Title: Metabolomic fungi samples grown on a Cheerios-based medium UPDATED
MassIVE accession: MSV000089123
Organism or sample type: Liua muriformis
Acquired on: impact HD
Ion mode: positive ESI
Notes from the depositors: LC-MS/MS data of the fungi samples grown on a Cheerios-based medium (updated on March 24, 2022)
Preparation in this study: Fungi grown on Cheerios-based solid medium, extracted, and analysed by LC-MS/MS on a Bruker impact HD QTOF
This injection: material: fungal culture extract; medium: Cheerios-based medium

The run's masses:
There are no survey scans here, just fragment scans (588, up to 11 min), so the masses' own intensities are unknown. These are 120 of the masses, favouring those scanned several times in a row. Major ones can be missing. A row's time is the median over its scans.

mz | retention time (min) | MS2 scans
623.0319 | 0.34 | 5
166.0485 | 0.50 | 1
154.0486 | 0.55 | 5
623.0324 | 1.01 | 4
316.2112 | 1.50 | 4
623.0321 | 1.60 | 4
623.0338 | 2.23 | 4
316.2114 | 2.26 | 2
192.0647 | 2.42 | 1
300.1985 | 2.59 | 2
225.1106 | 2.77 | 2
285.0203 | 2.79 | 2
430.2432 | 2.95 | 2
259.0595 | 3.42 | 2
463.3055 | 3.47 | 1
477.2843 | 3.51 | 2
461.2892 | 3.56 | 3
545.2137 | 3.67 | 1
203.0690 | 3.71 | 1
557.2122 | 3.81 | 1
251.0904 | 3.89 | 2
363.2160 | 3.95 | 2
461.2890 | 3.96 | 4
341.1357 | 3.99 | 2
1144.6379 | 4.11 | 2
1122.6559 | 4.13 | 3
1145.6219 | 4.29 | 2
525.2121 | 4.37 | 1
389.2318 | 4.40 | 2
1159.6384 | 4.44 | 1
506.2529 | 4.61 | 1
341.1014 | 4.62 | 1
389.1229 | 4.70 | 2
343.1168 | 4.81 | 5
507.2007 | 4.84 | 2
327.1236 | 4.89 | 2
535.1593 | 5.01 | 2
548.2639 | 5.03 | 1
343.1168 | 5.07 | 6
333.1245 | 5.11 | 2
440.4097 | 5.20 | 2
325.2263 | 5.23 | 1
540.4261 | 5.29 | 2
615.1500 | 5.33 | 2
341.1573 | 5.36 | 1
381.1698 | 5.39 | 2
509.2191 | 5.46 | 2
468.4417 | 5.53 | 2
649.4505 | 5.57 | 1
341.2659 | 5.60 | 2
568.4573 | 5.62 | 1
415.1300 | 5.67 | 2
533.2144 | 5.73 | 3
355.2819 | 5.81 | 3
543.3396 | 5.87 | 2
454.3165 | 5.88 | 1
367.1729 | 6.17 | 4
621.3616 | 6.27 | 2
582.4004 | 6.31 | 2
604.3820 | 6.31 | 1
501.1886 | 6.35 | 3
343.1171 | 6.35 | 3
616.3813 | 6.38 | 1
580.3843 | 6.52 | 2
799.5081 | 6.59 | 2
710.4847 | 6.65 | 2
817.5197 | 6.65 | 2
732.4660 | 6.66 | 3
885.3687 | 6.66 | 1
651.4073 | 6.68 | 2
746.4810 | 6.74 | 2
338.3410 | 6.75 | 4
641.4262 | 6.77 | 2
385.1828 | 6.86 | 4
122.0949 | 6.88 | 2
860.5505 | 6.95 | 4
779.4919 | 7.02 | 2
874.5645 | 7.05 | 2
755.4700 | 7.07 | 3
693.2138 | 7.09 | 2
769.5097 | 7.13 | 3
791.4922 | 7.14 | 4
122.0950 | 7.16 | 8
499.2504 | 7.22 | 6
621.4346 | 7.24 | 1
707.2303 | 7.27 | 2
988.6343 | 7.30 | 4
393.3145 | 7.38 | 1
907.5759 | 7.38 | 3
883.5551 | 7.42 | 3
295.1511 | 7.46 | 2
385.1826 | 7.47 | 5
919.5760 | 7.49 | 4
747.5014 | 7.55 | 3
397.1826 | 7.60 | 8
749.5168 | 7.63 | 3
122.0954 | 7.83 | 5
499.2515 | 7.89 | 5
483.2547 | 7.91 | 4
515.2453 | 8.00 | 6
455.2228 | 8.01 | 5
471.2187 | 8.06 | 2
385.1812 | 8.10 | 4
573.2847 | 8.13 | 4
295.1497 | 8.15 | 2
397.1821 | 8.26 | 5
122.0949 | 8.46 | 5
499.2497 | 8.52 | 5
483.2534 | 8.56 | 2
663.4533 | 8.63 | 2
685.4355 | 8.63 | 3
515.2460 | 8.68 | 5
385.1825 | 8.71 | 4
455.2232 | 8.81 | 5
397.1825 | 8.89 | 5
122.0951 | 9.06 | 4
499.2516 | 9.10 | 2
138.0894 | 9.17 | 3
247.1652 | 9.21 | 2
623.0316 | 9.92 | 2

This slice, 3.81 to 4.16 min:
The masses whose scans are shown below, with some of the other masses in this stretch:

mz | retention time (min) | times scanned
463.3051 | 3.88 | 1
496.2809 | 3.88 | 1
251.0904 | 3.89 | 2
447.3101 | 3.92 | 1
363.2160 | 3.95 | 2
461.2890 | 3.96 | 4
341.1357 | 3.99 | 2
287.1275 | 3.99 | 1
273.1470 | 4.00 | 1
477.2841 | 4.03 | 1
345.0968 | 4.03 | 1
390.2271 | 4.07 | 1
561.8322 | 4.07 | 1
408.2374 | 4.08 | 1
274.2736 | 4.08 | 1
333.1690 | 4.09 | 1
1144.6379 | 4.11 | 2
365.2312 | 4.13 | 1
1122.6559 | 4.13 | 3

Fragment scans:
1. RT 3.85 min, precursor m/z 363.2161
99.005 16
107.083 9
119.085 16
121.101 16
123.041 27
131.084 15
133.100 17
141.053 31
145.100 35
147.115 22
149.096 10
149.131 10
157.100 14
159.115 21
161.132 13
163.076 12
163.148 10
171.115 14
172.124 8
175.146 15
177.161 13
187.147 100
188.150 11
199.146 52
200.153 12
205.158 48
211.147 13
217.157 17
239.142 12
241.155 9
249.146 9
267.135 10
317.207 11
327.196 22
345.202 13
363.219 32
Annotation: C21H31O5+; most likely C21H30O5 as [M+H]+. No structure assigned.
Fragment ions:
345.202 C21H29O4+ (H2O lost)
317.207 C20H29O3+ (CH2O2 lost)
267.135 C18H19O2+
249.146 C15H21O3+
241.155 C17H21O+
217.157 C15H21O+
211.147 C16H19+
199.146 C15H19+
187.147 C14H19+
175.146 C13H19+
171.115 C13H15+
159.115 C12H15+
157.100 C12H13+
149.131 C11H17+
147.115 C11H15+
145.100 C11H13+
141.053 C7H9O3+
133.100 C10H13+
131.084 C10H11+
119.085 C9H11+
Ranked candidates for C21H30O5 [M+H]+:
30% CC1CC(=O)C2=C(O1)OC1(C)CCC3(O)C(C)(C)CCC(=O)C3(C)C1C2
17% Talarolutin A, CC1CC(=O)C2=C(O1)OC1(C)CCC3C(C)(C)C(O)CC(=O)C3(C)C1C2
53% not listed

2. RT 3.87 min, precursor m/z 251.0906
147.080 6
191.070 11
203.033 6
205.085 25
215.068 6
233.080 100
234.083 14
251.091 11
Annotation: The ion is C13H15O5+. Another ion of the same compound would help confirm this.

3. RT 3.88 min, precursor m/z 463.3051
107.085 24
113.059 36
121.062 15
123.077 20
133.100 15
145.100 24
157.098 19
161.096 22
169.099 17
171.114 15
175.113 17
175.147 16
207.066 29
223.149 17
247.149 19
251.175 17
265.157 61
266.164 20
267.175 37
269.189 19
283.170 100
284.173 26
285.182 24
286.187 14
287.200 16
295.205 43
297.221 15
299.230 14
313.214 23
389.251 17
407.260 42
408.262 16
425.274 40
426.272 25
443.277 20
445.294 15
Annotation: The ion is C27H43O6+.

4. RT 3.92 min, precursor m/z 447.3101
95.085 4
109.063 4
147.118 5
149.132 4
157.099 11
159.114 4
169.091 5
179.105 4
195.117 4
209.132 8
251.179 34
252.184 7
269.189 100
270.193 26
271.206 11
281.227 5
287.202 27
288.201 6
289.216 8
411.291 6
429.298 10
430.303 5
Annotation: Best ion formula, uncertain: C27H43O5+. A better scan would help confirm this.

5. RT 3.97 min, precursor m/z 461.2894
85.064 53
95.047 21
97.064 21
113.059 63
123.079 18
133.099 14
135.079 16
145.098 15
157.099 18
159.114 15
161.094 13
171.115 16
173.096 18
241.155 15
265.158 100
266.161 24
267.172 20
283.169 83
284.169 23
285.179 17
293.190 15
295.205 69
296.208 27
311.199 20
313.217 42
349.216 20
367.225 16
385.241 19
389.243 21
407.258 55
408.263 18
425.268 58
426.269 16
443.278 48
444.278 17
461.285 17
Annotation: The ion is C27H41O6+. A better scan would help confirm this.

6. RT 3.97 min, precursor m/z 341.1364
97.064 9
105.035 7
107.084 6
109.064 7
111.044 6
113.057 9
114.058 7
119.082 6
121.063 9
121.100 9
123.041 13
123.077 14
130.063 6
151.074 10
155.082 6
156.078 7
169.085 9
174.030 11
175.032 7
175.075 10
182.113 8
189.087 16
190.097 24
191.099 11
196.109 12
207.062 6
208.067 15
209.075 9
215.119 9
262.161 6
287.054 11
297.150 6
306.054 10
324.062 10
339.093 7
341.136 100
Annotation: Low-mass fragments fit 169.085 C9H13O3+, 130.063 C9H8N+, 121.100 C9H13+, 109.064 C7H9O+, 107.084 C8H11+, 97.064 C6H9O+. Often a marker: 130.063 (indole methylene); isomers are possible.

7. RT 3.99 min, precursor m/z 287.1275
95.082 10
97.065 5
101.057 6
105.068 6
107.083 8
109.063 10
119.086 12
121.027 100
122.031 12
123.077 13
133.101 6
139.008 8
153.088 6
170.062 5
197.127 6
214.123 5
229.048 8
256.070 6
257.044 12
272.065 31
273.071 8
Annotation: Best ion formula, uncertain: C17H19O4+.
Fragment ions:
229.048 C13H9O4+ (C4H10 lost)
133.101 C10H13+
121.027 C7H5O2+
109.063 C7H9O+

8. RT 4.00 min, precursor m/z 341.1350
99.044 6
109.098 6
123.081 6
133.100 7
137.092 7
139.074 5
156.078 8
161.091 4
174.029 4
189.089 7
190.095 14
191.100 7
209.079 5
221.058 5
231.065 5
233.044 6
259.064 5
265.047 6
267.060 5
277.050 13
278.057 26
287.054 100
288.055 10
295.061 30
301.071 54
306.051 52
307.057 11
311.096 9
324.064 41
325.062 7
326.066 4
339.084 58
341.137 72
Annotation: Low-mass fragments fit 133.100 C10H13+, 99.044 C5H7O2+.

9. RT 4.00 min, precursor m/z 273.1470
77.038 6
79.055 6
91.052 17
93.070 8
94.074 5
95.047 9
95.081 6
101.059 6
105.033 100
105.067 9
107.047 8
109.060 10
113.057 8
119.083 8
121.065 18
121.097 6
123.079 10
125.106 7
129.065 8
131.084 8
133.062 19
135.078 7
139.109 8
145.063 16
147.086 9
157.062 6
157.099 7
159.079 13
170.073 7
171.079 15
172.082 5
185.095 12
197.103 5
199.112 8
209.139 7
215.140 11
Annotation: Low-mass fragments fit 157.099 C12H13+, 131.084 C10H11+, 125.106 C7H13N2+, 101.059 C5H9O2+, 93.070 C7H9+, 77.038 C6H5+.

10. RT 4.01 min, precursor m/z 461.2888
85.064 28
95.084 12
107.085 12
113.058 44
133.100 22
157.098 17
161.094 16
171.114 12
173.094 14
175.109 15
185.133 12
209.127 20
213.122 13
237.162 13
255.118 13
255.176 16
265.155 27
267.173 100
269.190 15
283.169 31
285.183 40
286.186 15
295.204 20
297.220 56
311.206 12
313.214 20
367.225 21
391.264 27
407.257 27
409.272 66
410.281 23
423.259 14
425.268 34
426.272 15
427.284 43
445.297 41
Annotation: Best ion formula, uncertain: C27H41O6+.

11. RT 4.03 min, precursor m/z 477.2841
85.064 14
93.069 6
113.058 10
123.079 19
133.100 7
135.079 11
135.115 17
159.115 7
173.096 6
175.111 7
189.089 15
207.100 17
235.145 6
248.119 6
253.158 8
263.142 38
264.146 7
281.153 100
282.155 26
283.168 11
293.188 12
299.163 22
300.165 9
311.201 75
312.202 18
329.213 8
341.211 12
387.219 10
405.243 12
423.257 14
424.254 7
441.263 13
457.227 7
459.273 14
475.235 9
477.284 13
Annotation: Best ion formula, uncertain: C27H41O7+. This spectrum alone may not be enough to confirm it.

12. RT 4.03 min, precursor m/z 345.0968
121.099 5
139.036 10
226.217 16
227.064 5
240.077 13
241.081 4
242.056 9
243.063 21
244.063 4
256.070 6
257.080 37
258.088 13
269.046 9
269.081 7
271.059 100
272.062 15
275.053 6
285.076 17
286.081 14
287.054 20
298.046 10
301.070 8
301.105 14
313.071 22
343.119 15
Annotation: Likely Trypacidin, COC(=O)C1=CC(=O)C=C(OC)C12Oc1cc(C)cc(OC)c1C2=O (C18H16O7, [M+H]+). A better scan would help confirm this.
Fragment ions:
301.105 C17H17O5+ (CO2 lost)
298.046 C16H10O6+•
286.081 C16H14O5+•
275.053 C14H11O6+ (C4H6O lost)
271.059 C15H11O5+ (C3H6O2 lost)
243.063 C14H11O4+
240.077 C15H12O3+•
Ranked candidates for C18H16O7 [M+H]+:
71% Trypacidin, COC(=O)C1=CC(=O)C=C(OC)C12Oc1cc(C)cc(OC)c1C2=O
29% not listed

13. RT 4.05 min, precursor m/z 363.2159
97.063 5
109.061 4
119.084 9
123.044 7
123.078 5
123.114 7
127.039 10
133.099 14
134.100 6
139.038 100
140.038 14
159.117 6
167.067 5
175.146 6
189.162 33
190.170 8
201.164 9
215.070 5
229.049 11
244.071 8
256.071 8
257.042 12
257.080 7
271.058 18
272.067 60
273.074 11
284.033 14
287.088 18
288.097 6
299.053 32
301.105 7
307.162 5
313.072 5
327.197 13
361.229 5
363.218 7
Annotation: C21H31O5+; most likely C21H30O5 as [M+H]+. No structure assigned. Much of the strong signal is not assigned to this ion.

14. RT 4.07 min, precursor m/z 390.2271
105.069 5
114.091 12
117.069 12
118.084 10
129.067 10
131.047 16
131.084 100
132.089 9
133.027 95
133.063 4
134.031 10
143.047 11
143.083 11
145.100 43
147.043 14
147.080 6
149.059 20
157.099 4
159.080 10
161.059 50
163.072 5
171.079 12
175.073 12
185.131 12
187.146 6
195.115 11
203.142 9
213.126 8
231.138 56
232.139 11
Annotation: The ion is C22H32NO5+.
Fragment ions:
213.126 C15H17O+
203.142 C14H19O+
195.115 C15H15+
187.146 C14H19+
185.131 C14H17+
175.073 C11H11O2+
171.079 C12H11O+
161.059 C10H9O2+
159.080 C11H11O+
157.099 C12H13+
149.059 C9H9O2+
147.080 C10H11O+
147.043 C9H7O2+
145.100 C11H13+
143.083 C11H11+
143.047 C10H7O+
133.063 C9H9O+
133.027 C8H5O2+
131.084 C10H11+
131.047 C9H7O+
117.069 C9H9+
114.091 C6H12NO+
105.069 C8H9+

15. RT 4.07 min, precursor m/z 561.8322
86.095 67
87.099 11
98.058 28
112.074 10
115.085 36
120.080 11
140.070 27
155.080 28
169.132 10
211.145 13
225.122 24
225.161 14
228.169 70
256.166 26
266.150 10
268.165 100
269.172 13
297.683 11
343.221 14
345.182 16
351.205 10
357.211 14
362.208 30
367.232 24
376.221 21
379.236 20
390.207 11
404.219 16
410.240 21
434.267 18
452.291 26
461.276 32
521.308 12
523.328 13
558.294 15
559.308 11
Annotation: Low-mass fragments fit 120.080 C8H10N+, 115.085 C5H11N2O+, 86.095 C5H12N+. Often a marker: 86.095 (leucine or isoleucine immonium); isomers are possible.

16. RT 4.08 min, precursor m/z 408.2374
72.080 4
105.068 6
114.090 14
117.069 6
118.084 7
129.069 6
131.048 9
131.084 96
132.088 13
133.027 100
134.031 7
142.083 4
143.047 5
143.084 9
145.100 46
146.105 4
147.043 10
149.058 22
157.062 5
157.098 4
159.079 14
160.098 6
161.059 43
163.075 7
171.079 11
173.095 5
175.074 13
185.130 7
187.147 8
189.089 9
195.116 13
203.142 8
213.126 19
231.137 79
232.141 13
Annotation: Level 2: Berkedrimane B | C22H33NO6 | [M+H]+ | CC(=O)NC(C(=O)OC1CCC(C)(C)C2CC=C3C(=O)OCC3(O)C12C)C(C)C No standard was run, so an isomer is possible.
Fragment ions:
213.126 C15H17O+
195.116 C15H15+
189.089 C12H13O2+
187.147 C14H19+
175.074 C11H11O2+
173.095 C12H13O+
171.079 C12H11O+
161.059 C10H9O2+
159.079 C11H11O+
149.058 C9H9O2+
147.043 C9H7O2+
145.100 C11H13+
143.084 C11H11+
143.047 C10H7O+
133.027 C8H5O2+
131.084 C10H11+
131.048 C9H7O+
129.069 C10H9+
117.069 C9H9+
114.090 C6H12NO+ (piece *C(NC(C)=O)C(C)C)
105.068 C8H9+
72.080 C4H10N+ valine immonium

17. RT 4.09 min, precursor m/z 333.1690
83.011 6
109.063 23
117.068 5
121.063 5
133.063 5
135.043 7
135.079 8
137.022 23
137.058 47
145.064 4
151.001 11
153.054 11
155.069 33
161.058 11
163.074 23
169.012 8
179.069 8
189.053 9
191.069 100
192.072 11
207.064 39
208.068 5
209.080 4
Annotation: C19H25O5+; most likely C19H24O5 as [M+H]+. No structure assigned.
Fragment ions:
207.064 C11H11O4+
191.069 C11H11O3+
189.053 C11H9O3+
179.069 C10H11O3+
169.012 C7H5O5+
163.074 C10H11O2+
161.058 C10H9O2+
155.069 C8H11O3+
153.054 C8H9O3+
145.064 C10H9O+
137.058 C8H9O2+
137.022 C7H5O3+
135.079 C9H11O+
135.043 C8H7O2+
133.063 C9H9O+
109.063 C7H9O+
83.011 C4H3O2+

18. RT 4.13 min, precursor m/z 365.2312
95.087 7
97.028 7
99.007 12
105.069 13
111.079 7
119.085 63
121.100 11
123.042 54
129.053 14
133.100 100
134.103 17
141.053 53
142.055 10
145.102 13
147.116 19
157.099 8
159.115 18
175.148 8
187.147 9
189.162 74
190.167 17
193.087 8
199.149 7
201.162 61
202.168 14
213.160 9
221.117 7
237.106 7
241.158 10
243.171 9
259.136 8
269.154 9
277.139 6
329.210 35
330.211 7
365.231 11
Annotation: C21H33O5+; most likely C21H32O5 as [M+H]+. No structure assigned.
Fragment ions:
365.231 C21H33O5+ (precursor)
243.171 C17H23O+
201.162 C15H21+
189.162 C14H21+
187.147 C14H19+
159.115 C12H15+
157.099 C12H13+
147.116 C11H15+
141.053 C7H9O3+
133.100 C10H13+
129.053 C6H9O3+
121.100 C9H13+
119.085 C9H11+
111.079 C7H11O+
105.069 C8H9+
99.007 C4H3O3+
97.028 C5H5O2+
Ranked candidates for C21H32O5 [M+H]+:
44% Talarolutin B, CC1CC(=O)C2=C(O1)OC1(C)CCC3C(C)(C)C(O)CC(O)C3(C)C1C2
20% CC1CC(=O)C2=C(O1)OC1(C)C(O)CC3C(C)(C)C(O)CCC3(C)C1C2
36% not listed

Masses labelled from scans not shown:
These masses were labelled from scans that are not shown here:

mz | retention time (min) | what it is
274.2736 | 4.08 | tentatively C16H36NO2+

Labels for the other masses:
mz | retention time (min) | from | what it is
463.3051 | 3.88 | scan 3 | probably C27H43O6+
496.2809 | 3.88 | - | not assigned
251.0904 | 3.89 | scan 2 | probably C13H15O5+
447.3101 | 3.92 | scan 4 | tentatively C27H43O5+
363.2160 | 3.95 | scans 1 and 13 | probably C21H30O5 [M+H]+
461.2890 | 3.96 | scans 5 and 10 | probably C27H41O6+
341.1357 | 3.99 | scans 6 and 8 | not assigned
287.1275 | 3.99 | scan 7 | tentatively C17H19O4+
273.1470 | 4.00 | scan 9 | not assigned
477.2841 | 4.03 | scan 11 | tentatively C27H41O7+
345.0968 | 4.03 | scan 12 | likely Trypacidin, C18H16O7 [M+H]+
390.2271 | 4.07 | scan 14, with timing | probably [M+H-H2O]+ of the molecule that gives 408.2374 (putatively Berkedrimane B)
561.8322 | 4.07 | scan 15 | not assigned
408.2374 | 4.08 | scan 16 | putatively Berkedrimane B, C22H33NO6 [M+H]+
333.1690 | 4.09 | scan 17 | probably C19H24O5 [M+H]+
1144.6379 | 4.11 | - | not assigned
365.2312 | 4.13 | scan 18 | probably C21H32O5 [M+H]+
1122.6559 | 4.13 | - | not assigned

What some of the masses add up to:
- At 4.08 min, 2 masses probably come from one molecule, putatively Berkedrimane B (C22H33NO6): 408.2374 [M+H]+ and 390.2271 [M+H-H2O]+.